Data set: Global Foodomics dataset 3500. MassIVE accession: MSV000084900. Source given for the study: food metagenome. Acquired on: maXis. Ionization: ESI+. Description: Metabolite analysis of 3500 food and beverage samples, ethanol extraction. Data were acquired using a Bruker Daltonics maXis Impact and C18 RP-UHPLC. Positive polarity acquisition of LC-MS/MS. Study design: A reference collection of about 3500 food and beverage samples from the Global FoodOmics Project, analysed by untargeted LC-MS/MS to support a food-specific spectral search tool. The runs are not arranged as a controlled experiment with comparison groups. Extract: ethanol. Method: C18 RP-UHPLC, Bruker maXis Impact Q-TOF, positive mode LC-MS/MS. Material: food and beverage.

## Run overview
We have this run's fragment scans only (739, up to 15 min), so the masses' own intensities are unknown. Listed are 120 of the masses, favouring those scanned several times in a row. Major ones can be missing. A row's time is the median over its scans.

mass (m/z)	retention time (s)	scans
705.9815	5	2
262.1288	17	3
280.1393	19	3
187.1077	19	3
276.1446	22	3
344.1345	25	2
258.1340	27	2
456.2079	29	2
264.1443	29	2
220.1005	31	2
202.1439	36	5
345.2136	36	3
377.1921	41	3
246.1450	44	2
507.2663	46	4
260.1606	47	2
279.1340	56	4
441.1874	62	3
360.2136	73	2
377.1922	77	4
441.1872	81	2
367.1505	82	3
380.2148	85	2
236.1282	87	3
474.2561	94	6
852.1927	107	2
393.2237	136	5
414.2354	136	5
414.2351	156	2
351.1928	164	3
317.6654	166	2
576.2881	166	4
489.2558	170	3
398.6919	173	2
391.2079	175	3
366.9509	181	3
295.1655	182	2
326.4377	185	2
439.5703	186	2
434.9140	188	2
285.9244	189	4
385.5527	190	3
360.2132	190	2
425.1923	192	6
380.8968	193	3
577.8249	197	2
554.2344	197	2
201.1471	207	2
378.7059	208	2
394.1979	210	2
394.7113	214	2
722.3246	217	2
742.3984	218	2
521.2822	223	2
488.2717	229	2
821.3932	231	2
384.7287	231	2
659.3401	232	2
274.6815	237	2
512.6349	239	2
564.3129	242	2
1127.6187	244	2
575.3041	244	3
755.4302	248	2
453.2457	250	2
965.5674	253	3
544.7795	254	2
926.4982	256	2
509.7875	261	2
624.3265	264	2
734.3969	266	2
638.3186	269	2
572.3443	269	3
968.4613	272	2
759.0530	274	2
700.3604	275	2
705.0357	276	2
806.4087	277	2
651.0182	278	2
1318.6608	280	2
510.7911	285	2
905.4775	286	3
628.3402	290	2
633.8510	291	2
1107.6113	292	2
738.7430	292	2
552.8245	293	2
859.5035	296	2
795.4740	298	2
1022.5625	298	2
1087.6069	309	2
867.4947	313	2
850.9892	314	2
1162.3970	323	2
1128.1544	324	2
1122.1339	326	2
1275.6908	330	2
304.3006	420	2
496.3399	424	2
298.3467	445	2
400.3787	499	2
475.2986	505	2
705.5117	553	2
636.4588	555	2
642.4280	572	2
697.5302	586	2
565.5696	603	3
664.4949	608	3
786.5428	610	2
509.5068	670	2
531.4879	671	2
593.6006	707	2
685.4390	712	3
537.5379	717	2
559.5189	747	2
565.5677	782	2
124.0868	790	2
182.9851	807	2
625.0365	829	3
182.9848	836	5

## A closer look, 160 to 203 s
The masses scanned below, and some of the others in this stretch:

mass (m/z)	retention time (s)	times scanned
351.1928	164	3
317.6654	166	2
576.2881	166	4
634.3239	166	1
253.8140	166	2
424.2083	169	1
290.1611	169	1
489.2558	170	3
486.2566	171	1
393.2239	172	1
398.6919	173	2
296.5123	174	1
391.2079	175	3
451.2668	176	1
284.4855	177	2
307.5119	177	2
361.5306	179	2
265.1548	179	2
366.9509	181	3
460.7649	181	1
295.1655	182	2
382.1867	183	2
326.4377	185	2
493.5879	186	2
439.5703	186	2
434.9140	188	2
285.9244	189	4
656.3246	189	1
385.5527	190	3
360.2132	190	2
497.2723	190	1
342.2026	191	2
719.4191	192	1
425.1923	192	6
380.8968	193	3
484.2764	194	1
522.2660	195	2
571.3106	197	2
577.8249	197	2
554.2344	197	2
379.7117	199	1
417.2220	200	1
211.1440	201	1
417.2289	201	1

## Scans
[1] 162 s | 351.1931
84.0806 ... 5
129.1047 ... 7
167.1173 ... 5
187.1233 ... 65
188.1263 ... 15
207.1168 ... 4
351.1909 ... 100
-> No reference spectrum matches. No formula scored well. Low-mass fragments fit 84.0806 C5H10N+.

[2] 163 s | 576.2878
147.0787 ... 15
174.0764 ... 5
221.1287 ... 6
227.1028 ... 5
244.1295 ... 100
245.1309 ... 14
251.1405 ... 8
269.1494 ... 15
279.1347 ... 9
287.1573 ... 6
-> Best ion formula, uncertain: C24H42N5O11+.
Fragment ions:
- 147.0787 = C8H9N3+•
- 221.1287 = C12H17N2O2+
- 227.1028 = C10H15N2O4+
- 244.1295 = C10H18N3O4+
- 269.1494 = C13H21N2O4+
- 279.1347 = C14H19N2O4+

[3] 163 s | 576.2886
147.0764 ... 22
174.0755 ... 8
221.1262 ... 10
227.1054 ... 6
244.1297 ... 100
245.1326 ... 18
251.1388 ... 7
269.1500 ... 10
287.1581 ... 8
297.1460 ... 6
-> C24H42N5O11+; most likely C24H41N5O11 as [M+H]+. No structure assigned.
Fragment ions:
- 147.0764 = C5H11N2O3+
- 174.0755 = C7H12NO4+
- 244.1297 = C10H18N3O4+
- 251.1388 = C13H19N2O3+
- 269.1500 = C13H21N2O4+

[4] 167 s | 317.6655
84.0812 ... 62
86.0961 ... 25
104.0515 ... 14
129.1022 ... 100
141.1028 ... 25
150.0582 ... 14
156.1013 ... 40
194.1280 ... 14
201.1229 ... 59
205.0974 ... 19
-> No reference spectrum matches. No formula scored well. Low-mass fragments fit 86.0961 C5H12N+, 84.0812 C5H10N+. Commonly read as 86.0961 (leucine or isoleucine immonium), 84.0812 (lysine or pipecolate immonium), though other structures fit.

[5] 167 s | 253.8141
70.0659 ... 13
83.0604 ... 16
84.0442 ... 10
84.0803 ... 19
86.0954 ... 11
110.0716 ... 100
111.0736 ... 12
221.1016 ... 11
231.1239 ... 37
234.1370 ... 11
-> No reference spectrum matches. No formula scored well.

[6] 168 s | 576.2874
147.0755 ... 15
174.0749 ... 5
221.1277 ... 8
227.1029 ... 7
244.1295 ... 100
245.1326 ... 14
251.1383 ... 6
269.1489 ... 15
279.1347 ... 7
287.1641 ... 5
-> C24H42N5O11+; most likely C24H41N5O11 as [M+H]+. No structure assigned.
Fragment ions:
- 147.0755 = C5H11N2O3+
- 221.1277 = C12H17N2O2+
- 227.1029 = C10H15N2O4+
- 244.1295 = C10H18N3O4+
- 251.1383 = C13H19N2O3+
- 269.1489 = C13H21N2O4+
- 279.1347 = C14H19N2O4+
- 287.1641 = C18H23O3+

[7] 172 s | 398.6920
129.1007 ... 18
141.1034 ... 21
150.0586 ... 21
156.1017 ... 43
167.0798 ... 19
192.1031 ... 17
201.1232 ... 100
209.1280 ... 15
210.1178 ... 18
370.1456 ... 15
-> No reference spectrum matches. No formula scored well. Low-mass fragments fit 156.1017 C8H14NO2+.

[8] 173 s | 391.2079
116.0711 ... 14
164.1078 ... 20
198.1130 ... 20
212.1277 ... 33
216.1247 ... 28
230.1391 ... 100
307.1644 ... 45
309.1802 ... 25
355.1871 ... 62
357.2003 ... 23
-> C17H31N2O8+; most likely C17H30N2O8 as [M+H]+. No structure assigned.
Fragment ions:
- 116.0711 = C5H10NO2+
- 164.1078 = C10H14NO+
- 198.1130 = C10H16NO3+
- 212.1277 = C11H18NO3+
- 230.1391 = C11H20NO4+
- 307.1644 = C16H23N2O4+
- 309.1802 = C16H25N2O4+
- 355.1871 = C17H27N2O6+ (2 H2O lost)
Ranked candidates for C17H30N2O8 [M+H]+:
- 17% CC(C)CC(NCC(=O)C(O)C(O)C(O)CO)C(=O)N1CCCC1C(=O)O (in silico)
- 3% CCC(C)C(NCC(=O)C(O)C(O)C(O)CO)C(=O)N1CCCC1C(=O)O (in silico)
- 80% something else

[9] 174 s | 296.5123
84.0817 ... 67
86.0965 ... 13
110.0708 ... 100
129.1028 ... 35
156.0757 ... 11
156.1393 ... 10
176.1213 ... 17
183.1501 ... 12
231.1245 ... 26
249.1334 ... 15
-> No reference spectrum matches. No formula scored well. Low-mass fragments fit 86.0965 C5H12N+.

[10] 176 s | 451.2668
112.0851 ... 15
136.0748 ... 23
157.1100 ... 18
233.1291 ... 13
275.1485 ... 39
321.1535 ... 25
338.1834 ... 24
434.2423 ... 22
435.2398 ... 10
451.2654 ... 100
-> [M+H]+ of C21H34N6O5; a weak lead is Arg-Tyr-Ile, CCC(C)C(NC(=O)C(Cc1ccc(O)cc1)NC(=O)C(N)CCCN=C(N)N)C(=O)O or something close to it.
Fragment ions:
- 136.0748 = C8H10NO+
- 233.1291 = C13H17N2O2+
- 451.2654 = C21H35N6O5+ precursor

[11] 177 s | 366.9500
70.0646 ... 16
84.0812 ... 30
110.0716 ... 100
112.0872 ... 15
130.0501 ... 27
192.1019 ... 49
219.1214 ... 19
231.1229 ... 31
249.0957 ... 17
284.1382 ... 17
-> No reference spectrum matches. No formula scored well. Low-mass fragments fit 130.0501 C5H8NO3+, 84.0812 C5H10N+, 70.0646 C4H8N+. Commonly read as 84.0812 (lysine or pipecolate immonium), 70.0646 (proline immonium), though other structures fit.

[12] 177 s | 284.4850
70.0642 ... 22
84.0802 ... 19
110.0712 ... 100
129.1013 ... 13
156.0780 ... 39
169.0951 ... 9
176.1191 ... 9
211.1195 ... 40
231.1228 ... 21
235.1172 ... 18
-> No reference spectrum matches. No formula scored well. Low-mass fragments fit 84.0802 C5H10N+. Commonly read as 84.0802 (lysine or pipecolate immonium), though other structures fit.

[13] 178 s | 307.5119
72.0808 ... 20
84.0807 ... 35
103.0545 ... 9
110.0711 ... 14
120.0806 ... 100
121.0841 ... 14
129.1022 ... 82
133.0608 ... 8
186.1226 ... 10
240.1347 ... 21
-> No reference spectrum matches. No formula scored well. Low-mass fragments fit 103.0545 C8H7+, 84.0807 C5H10N+, 72.0808 C4H10N+. Commonly read as 84.0807 (lysine or pipecolate immonium), though other structures fit.

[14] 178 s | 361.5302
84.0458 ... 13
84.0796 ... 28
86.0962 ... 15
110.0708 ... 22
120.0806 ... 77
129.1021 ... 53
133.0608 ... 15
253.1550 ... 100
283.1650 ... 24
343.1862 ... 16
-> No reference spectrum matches. No formula scored well. Low-mass fragments fit 129.1021 C6H13N2O+, 120.0806 C8H10N+, 110.0708 C5H8N3+, 86.0962 C5H12N+. Commonly read as 120.0806 (phenylalanine immonium), 110.0708 (histidine immonium), 86.0962 (leucine or isoleucine immonium), though other structures fit.

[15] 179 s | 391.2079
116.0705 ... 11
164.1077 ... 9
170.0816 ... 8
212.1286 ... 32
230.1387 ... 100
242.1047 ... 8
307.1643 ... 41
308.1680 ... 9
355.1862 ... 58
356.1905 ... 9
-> C17H31N2O8+; most likely C17H30N2O8 as [M+H]+. No structure assigned.
Fragment ions:
- 116.0705 = C5H10NO2+
- 164.1077 = C10H14NO+
- 170.0816 = C8H12NO3+
- 212.1286 = C11H18NO3+
- 230.1387 = C11H20NO4+
- 307.1643 = C16H23N2O4+
- 355.1862 = C17H27N2O6+ (2 H2O lost)
Ranked candidates for C17H30N2O8 [M+H]+:
- 17% CC(C)CC(NCC(=O)C(O)C(O)C(O)CO)C(=O)N1CCCC1C(=O)O (in silico)
- 3% CCC(C)C(NCC(=O)C(O)C(O)C(O)CO)C(=O)N1CCCC1C(=O)O (in silico)
- 80% something else

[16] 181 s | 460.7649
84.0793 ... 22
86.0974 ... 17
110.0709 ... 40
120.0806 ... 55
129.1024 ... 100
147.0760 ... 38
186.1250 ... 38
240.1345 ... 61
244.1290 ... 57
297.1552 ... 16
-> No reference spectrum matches. No formula scored well. Low-mass fragments fit 147.0760 C5H11N2O3+, 129.1024 C6H13N2O+, 120.0806 C8H10N+, 110.0709 C5H8N3+. Commonly read as 120.0806 (phenylalanine immonium), 110.0709 (histidine immonium), though other structures fit.

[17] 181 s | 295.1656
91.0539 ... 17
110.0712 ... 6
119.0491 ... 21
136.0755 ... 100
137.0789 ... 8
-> H-Tyr-Leu-OH, CC(C)CC(NC(=O)C(N)Cc1ccc(O)cc1)C(=O)O or a close isomer (C15H22N2O4, [M+H]+).
Fragment ions:
- 91.0539 = C7H7+
- 119.0491 = C8H7O+
- 136.0755 = C8H10NO+
Ranked candidates for C15H22N2O4 [M+H]+:
- 31% H-Tyr-Leu-OH, CC(C)CC(NC(=O)C(N)Cc1ccc(O)cc1)C(=O)O
- 9% H-Tyr-Ile-OH, CCC(C)C(NC(=O)C(N)Cc1ccc(O)cc1)C(=O)O
- 60% something else

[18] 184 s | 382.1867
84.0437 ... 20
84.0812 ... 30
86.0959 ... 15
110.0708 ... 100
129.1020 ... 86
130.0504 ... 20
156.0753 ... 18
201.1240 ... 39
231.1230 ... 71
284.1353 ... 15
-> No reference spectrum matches. No formula scored well. Low-mass fragments fit 130.0504 C5H8NO3+, 129.1020 C6H13N2O+, 110.0708 C5H8N3+, 86.0959 C5H12N+, 84.0812 C5H10N+, 84.0437 C4H6NO+. Commonly read as 110.0708 (histidine immonium), 84.0812 (lysine or pipecolate immonium), 84.0437 (glutamate or glutamine fragment), though other structures fit.

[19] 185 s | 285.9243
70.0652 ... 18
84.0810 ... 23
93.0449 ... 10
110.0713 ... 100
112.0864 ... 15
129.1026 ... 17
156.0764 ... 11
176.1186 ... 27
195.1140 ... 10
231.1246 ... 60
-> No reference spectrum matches. No formula scored well. Low-mass fragments fit 84.0810 C5H10N+, 70.0652 C4H8N+. Commonly read as 84.0810 (lysine or pipecolate immonium), 70.0652 (proline immonium), though other structures fit.

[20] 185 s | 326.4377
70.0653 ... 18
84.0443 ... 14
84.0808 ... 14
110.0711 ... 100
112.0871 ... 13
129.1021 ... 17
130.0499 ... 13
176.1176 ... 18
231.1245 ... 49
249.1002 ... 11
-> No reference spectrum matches. No formula scored well. Low-mass fragments fit 112.0871 C5H10N3+, 110.0711 C5H8N3+, 84.0808 C5H10N+, 84.0443 C4H6NO+, 70.0653 C4H8N+. Commonly read as 110.0711 (histidine immonium), 70.0653 (proline immonium), though other structures fit.

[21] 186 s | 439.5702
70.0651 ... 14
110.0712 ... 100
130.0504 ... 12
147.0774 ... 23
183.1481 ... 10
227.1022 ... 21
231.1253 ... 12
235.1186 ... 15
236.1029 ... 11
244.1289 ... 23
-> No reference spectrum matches. No formula scored well. Low-mass fragments fit 130.0504 C5H8NO3+, 110.0712 C5H8N3+, 70.0651 C4H8N+. Commonly read as 110.0712 (histidine immonium), though other structures fit.

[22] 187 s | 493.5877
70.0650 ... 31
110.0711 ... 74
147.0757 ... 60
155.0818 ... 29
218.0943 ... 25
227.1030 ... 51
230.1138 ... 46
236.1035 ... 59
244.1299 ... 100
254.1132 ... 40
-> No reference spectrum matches. No formula scored well. Low-mass fragments fit 155.0818 C7H11N2O2+, 147.0757 C5H11N2O3+, 110.0711 C5H8N3+, 70.0650 C4H8N+. Commonly read as 110.0711 (histidine immonium), 70.0650 (proline immonium), though other structures fit.

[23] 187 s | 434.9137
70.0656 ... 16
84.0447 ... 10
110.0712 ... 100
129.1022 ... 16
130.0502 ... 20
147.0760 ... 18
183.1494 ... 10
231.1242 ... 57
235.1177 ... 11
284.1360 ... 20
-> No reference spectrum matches. No formula scored well. Low-mass fragments fit 147.0760 C5H11N2O3+, 130.0502 C5H8NO3+, 129.1022 C6H13N2O+, 110.0712 C5H8N3+, 84.0447 C4H6NO+, 70.0656 C4H8N+. Commonly read as 110.0712 (histidine immonium), 70.0656 (proline immonium), though other structures fit.

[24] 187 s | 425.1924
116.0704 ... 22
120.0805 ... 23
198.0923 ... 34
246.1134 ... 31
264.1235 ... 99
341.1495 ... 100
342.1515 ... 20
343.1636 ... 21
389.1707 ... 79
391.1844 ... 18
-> C20H29N2O8+; most likely C20H28N2O8 as [M+H]+. No structure assigned. Class: Carboxylic acids and derivatives.
Fragment ions:
- 116.0704 = C5H10NO2+
- 120.0805 = C8H10N+
- 246.1134 = C14H16NO3+
- 264.1235 = C14H18NO4+
- 341.1495 = C19H21N2O4+
- 343.1636 = C19H23N2O4+
- 389.1707 = C20H25N2O6+ (2 H2O lost)
Ranked candidates for C20H28N2O8 [M+H]+:
- 19% O=C(CNC(Cc1ccccc1)C(=O)N1CCCC1C(=O)O)C(O)C(O)C(O)CO (in silico)
- 4% O=C(O)C1CCCN1C(=O)C(Cc1ccccc1)NCC1(O)OC(CO)C(O)C1O (in silico)
- 77% something else

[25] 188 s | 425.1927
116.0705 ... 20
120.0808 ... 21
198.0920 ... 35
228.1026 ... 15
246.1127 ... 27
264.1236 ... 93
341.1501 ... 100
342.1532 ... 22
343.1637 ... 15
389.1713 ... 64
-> C20H29N2O8+; most likely C20H28N2O8 as [M+H]+. No structure assigned. Class: Carboxylic acids and derivatives.
Fragment ions:
- 116.0705 = C5H10NO2+
- 120.0808 = C8H10N+
- 198.0920 = C13H12NO+
- 228.1026 = C14H14NO2+
- 246.1127 = C14H16NO3+
- 264.1236 = C14H18NO4+
- 341.1501 = C19H21N2O4+
- 343.1637 = C19H23N2O4+
- 389.1713 = C20H25N2O6+ (2 H2O lost)
Ranked candidates for C20H28N2O8 [M+H]+:
- 19% O=C(CNC(Cc1ccccc1)C(=O)N1CCCC1C(=O)O)C(O)C(O)C(O)CO (in silico)
- 4% O=C(O)C1CCCN1C(=O)C(Cc1ccccc1)NCC1(O)OC(CO)C(O)C1O (in silico)
- 77% something else

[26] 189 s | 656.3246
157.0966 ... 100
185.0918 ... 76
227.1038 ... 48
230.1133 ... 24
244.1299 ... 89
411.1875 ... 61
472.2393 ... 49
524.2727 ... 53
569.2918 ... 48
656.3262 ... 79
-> [M+H]+ of C28H45N7O11; a weak lead is CCC(C)C(NC(=O)C(CCC(=O)O)NC(=O)C1CCCN1C(=O)C1CCCN1C(=O)C(N)CO)C(=O)NC(CC(N)=O)C(=O)O or something close to it.
Fragment ions:
- 157.0966 = C7H13N2O2+
- 185.0918 = C8H13N2O3+
- 227.1038 = C11H11N6+
- 230.1133 = C9H16N3O4+
- 472.2393 = C20H34N5O8+
- 569.2918 = C25H41N6O9+ (C3H5NO2 lost)
- 656.3262 = C28H46N7O11+ precursor
Ranked candidates for C28H45N7O11 [M+H]+:
- 28% CCC(C)C(NC(=O)C(CCC(=O)O)NC(=O)C1CCCN1C(=O)C1CCCN1C(=O)C(N)CO)C(=O)NC(CC(N)=O)C(=O)O
- 72% something else

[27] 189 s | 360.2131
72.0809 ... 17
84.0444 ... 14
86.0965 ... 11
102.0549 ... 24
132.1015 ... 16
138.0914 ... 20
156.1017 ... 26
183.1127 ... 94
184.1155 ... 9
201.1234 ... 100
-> [M+H]+ of C16H29N3O6; a weak lead is Glu-Val-Leu, CC(C)CC(NC(=O)C(NC(=O)C(N)CCC(=O)O)C(C)C)C(=O)O or something close to it.
Fragment ions:
- 72.0809 = C4H10N+
- 84.0444 = C4H6NO+
- 86.0965 = C5H12N+
- 102.0549 = C4H8NO2+
- 132.1015 = C6H14NO2+
- 138.0914 = C8H12NO+
- 156.1017 = C8H14NO2+
- 183.1127 = C9H15N2O2+
- 201.1234 = C9H17N2O3+
Ranked candidates for C16H29N3O6 [M+H]+:
- 19% Glu-Val-Leu, CC(C)CC(NC(=O)C(NC(=O)C(N)CCC(=O)O)C(C)C)C(=O)O
- 11% Glu-Val-Ile, CCC(C)C(NC(=O)C(NC(=O)C(N)CCC(=O)O)C(C)C)C(=O)O
- 70% something else

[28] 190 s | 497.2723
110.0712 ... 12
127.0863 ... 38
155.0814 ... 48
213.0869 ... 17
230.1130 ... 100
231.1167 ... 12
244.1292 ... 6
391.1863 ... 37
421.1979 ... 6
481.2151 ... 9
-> [M+H]+ of C22H36N6O7; a weak lead is CCC(C)C(NC(=O)C1CCCN1C(=O)CN)C(=O)N1CCCC1C(=O)NC(CC(N)=O)C(=O)O or something close to it.
Fragment ions:
- 110.0712 = C5H8N3+
- 127.0863 = C6H11N2O+
- 155.0814 = C7H11N2O2+
- 213.0869 = C9H13N2O4+
- 230.1130 = C9H16N3O4+
- 244.1292 = C10H18N3O4+
- 391.1863 = C20H27N2O6+
Ranked candidates for C22H36N6O7 [M+H]+:
- 22% CCC(C)C(NC(=O)C1CCCN1C(=O)CN)C(=O)N1CCCC1C(=O)NC(CC(N)=O)C(=O)O
- 6% CC(C)CC(NC(=O)C1CCCN1C(=O)CN)C(=O)N1CCCC1C(=O)NC(CC(N)=O)C(=O)O (in silico)
- 72% something else

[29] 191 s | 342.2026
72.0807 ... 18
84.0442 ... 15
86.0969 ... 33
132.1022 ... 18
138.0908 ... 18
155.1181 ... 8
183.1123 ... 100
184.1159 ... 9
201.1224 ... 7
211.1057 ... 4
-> Appears at about the same time as scan 27, and together they fit one molecule, C16H29N3O6, as [M+H]+ there and [M+H-H2O]+ here. That would make the ion C16H28N3O5+.
Fragment ions:
- 72.0807 = C4H10N+
- 84.0442 = C4H6NO+
- 86.0969 = C5H12N+
- 132.1022 = C6H14NO2+
- 138.0908 = C8H12NO+
- 155.1181 = C8H15N2O+
- 183.1123 = C9H15N2O2+
- 201.1224 = C9H17N2O3+

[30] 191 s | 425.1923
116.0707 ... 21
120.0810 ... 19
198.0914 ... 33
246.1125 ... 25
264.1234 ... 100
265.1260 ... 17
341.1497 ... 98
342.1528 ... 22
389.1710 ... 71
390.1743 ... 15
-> C20H29N2O8+; most likely C20H28N2O8 as [M+H]+. No structure assigned. Class: Carboxylic acids and derivatives.
Fragment ions:
- 116.0707 = C5H10NO2+
- 120.0810 = C8H10N+
- 198.0914 = C13H12NO+
- 246.1125 = C14H16NO3+
- 264.1234 = C14H18NO4+
- 341.1497 = C19H21N2O4+
- 389.1710 = C20H25N2O6+ (2 H2O lost)
Ranked candidates for C20H28N2O8 [M+H]+:
- 19% O=C(CNC(Cc1ccccc1)C(=O)N1CCCC1C(=O)O)C(O)C(O)C(O)CO (in silico)
- 4% O=C(O)C1CCCN1C(=O)C(Cc1ccccc1)NCC1(O)OC(CO)C(O)C1O (in silico)
- 77% something else

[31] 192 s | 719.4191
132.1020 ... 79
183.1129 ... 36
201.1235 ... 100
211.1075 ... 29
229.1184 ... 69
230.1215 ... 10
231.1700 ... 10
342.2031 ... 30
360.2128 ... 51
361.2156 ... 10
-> Elutes with scan 27, and the two masses fit one molecule, C16H29N3O6, as [M+H]+ there and [2M+H]+ here. The ion is then C32H59N6O12+.
Fragment ions:
- 132.1020 = C6H14NO2+
- 183.1129 = C9H15N2O2+
- 201.1235 = C9H17N2O3+
- 211.1075 = C10H15N2O3+
- 229.1184 = C10H17N2O4+
- 231.1700 = C11H23N2O3+
- 342.2031 = C16H28N3O5+
- 360.2128 = C16H30N3O6+

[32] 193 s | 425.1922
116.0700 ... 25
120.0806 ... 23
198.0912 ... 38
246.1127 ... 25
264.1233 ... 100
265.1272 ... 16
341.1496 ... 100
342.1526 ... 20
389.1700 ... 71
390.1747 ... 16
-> C20H29N2O8+; most likely C20H28N2O8 as [M+H]+. No structure assigned. Class: Carboxylic acids and derivatives.
Fragment ions:
- 116.0700 = C5H10NO2+
- 120.0806 = C8H10N+
- 198.0912 = C13H12NO+
- 246.1127 = C14H16NO3+
- 264.1233 = C14H18NO4+
- 341.1496 = C19H21N2O4+
- 389.1700 = C20H25N2O6+ (2 H2O lost)
Ranked candidates for C20H28N2O8 [M+H]+:
- 19% O=C(CNC(Cc1ccccc1)C(=O)N1CCCC1C(=O)O)C(O)C(O)C(O)CO (in silico)
- 4% O=C(O)C1CCCN1C(=O)C(Cc1ccccc1)NCC1(O)OC(CO)C(O)C1O (in silico)
- 77% something else

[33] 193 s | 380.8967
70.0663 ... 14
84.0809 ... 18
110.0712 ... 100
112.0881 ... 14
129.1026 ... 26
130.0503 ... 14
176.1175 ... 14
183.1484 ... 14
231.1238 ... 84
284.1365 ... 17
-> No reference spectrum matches. No formula scored well. Low-mass fragments fit 130.0503 C5H8NO3+, 129.1026 C6H13N2O+, 110.0712 C5H8N3+, 84.0809 C5H10N+. Commonly read as 110.0712 (histidine immonium), 84.0809 (lysine or pipecolate immonium), though other structures fit.

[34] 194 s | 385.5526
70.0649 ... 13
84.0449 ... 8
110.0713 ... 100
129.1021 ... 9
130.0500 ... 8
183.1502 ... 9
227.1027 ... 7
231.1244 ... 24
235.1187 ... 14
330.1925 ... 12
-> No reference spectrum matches. No formula scored well. Low-mass fragments fit 130.0500 C5H8NO3+, 129.1021 C6H13N2O+, 110.0713 C5H8N3+, 84.0449 C4H6NO+, 70.0649 C4H8N+. Commonly read as 110.0713 (histidine immonium), though other structures fit.

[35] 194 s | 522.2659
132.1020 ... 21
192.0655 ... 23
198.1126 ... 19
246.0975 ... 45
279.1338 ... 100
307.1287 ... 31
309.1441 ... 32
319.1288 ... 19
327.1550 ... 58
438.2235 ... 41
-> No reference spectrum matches. No formula scored well. Low-mass fragments fit 132.1020 C6H14NO2+.

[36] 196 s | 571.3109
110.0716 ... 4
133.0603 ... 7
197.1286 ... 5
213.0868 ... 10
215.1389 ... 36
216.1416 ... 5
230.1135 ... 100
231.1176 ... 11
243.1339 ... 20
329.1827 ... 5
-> C25H43N6O9+; most likely C25H42N6O9 as [M+H]+. No structure assigned. Class: Polypeptides.
Fragment ions:
- 110.0716 = C5H8N3+
- 133.0603 = C4H9N2O3+
- 197.1286 = C10H17N2O2+
- 213.0868 = C9H13N2O4+
- 215.1389 = C10H19N2O3+
- 230.1135 = C9H16N3O4+
- 243.1339 = C11H19N2O4+
- 329.1827 = C14H25N4O5+
Ranked candidates for C25H42N6O9 [M+H]+:
- 49% CCC(C)C(NC(=O)C(N)CCC(=O)O)C(=O)NC(C(=O)N1CCCC1C(=O)NC(CC(N)=O)C(=O)O)C(C)C
- 51% something else

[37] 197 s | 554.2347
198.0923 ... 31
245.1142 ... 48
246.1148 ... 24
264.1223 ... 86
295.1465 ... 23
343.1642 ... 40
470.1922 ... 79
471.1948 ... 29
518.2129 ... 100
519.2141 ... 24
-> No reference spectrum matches. No formula scored well. Losses from the precursor: 2 H2O to 518.2129.

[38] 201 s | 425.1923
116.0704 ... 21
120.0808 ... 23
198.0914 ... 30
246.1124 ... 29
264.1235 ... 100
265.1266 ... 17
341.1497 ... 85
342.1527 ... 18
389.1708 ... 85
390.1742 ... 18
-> C20H29N2O8+; most likely C20H28N2O8 as [M+H]+. No structure assigned.
Fragment ions:
- 116.0704 = C5H10NO2+
- 120.0808 = C8H10N+
- 198.0914 = C13H12NO+
- 246.1124 = C14H16NO3+
- 264.1235 = C14H18NO4+
- 341.1497 = C19H21N2O4+
- 389.1708 = C20H25N2O6+ (2 H2O lost)
Ranked candidates for C20H28N2O8 [M+H]+:
- 19% O=C(CNC(Cc1ccccc1)C(=O)N1CCCC1C(=O)O)C(O)C(O)C(O)CO (in silico)
- 4% O=C(O)C1CCCN1C(=O)C(Cc1ccccc1)NCC1(O)OC(CO)C(O)C1O (in silico)
- 77% something else

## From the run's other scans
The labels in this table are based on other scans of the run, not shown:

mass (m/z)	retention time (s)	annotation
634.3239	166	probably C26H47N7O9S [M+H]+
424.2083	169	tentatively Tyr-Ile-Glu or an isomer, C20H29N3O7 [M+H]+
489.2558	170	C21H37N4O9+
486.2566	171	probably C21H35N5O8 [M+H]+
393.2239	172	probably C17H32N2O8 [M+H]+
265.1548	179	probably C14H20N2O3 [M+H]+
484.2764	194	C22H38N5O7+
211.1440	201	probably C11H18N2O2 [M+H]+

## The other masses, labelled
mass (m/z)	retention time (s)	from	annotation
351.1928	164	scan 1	unlabelled
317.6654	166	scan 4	unlabelled
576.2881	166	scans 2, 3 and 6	probably C24H41N5O11 [M+H]+
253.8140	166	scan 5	unlabelled
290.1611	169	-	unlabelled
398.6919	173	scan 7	unlabelled
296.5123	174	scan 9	unlabelled
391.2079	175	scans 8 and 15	probably C17H30N2O8 [M+H]+
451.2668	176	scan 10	tentatively Arg-Tyr-Ile or an isomer, C21H34N6O5 [M+H]+
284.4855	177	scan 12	unlabelled
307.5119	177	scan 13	unlabelled
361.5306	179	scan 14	unlabelled
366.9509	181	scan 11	unlabelled
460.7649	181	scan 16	unlabelled
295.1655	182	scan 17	H-Tyr-Leu-OH or an isomer, C15H22N2O4 [M+H]+
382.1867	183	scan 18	unlabelled
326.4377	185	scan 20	unlabelled
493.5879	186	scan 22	unlabelled
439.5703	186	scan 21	unlabelled
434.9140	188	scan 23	unlabelled
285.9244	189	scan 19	unlabelled
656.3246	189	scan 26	tentatively CCC(C)C(NC(=O)C(CCC(=O)O)NC(=O)C1CCCN1C(=O)C1CCCN1C(=O)C(N)CO)C(=O)NC(CC(N)=O)C(=O)O or an isomer, C28H45N7O11 [M+H]+
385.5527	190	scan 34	unlabelled
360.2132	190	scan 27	tentatively Glu-Val-Leu or an isomer, C16H29N3O6 [M+H]+
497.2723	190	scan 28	tentatively CCC(C)C(NC(=O)C1CCCN1C(=O)CN)C(=O)N1CCCC1C(=O)NC(CC(N)=O)C(=O)O or an isomer, C22H36N6O7 [M+H]+
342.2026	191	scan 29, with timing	probably [M+H-H2O]+ of the molecule that gives 360.2132 (tentatively Glu-Val-Leu or an isomer)
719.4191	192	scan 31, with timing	probably [2M+H]+ of the molecule that gives 360.2132 (tentatively Glu-Val-Leu or an isomer)
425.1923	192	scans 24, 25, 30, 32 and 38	probably C20H28N2O8 [M+H]+
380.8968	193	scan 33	unlabelled
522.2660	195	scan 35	unlabelled
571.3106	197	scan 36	probably C25H42N6O9 [M+H]+
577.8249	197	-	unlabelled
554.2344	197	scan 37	unlabelled
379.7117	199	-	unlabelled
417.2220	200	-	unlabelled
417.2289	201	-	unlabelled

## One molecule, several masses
- At 190 s, 3 masses probably come from one molecule, tentatively Glu-Val-Leu or an isomer (C16H29N3O6): 360.2132 [M+H]+, 342.2026 [M+H-H2O]+ and 719.4191 [2M+H]+.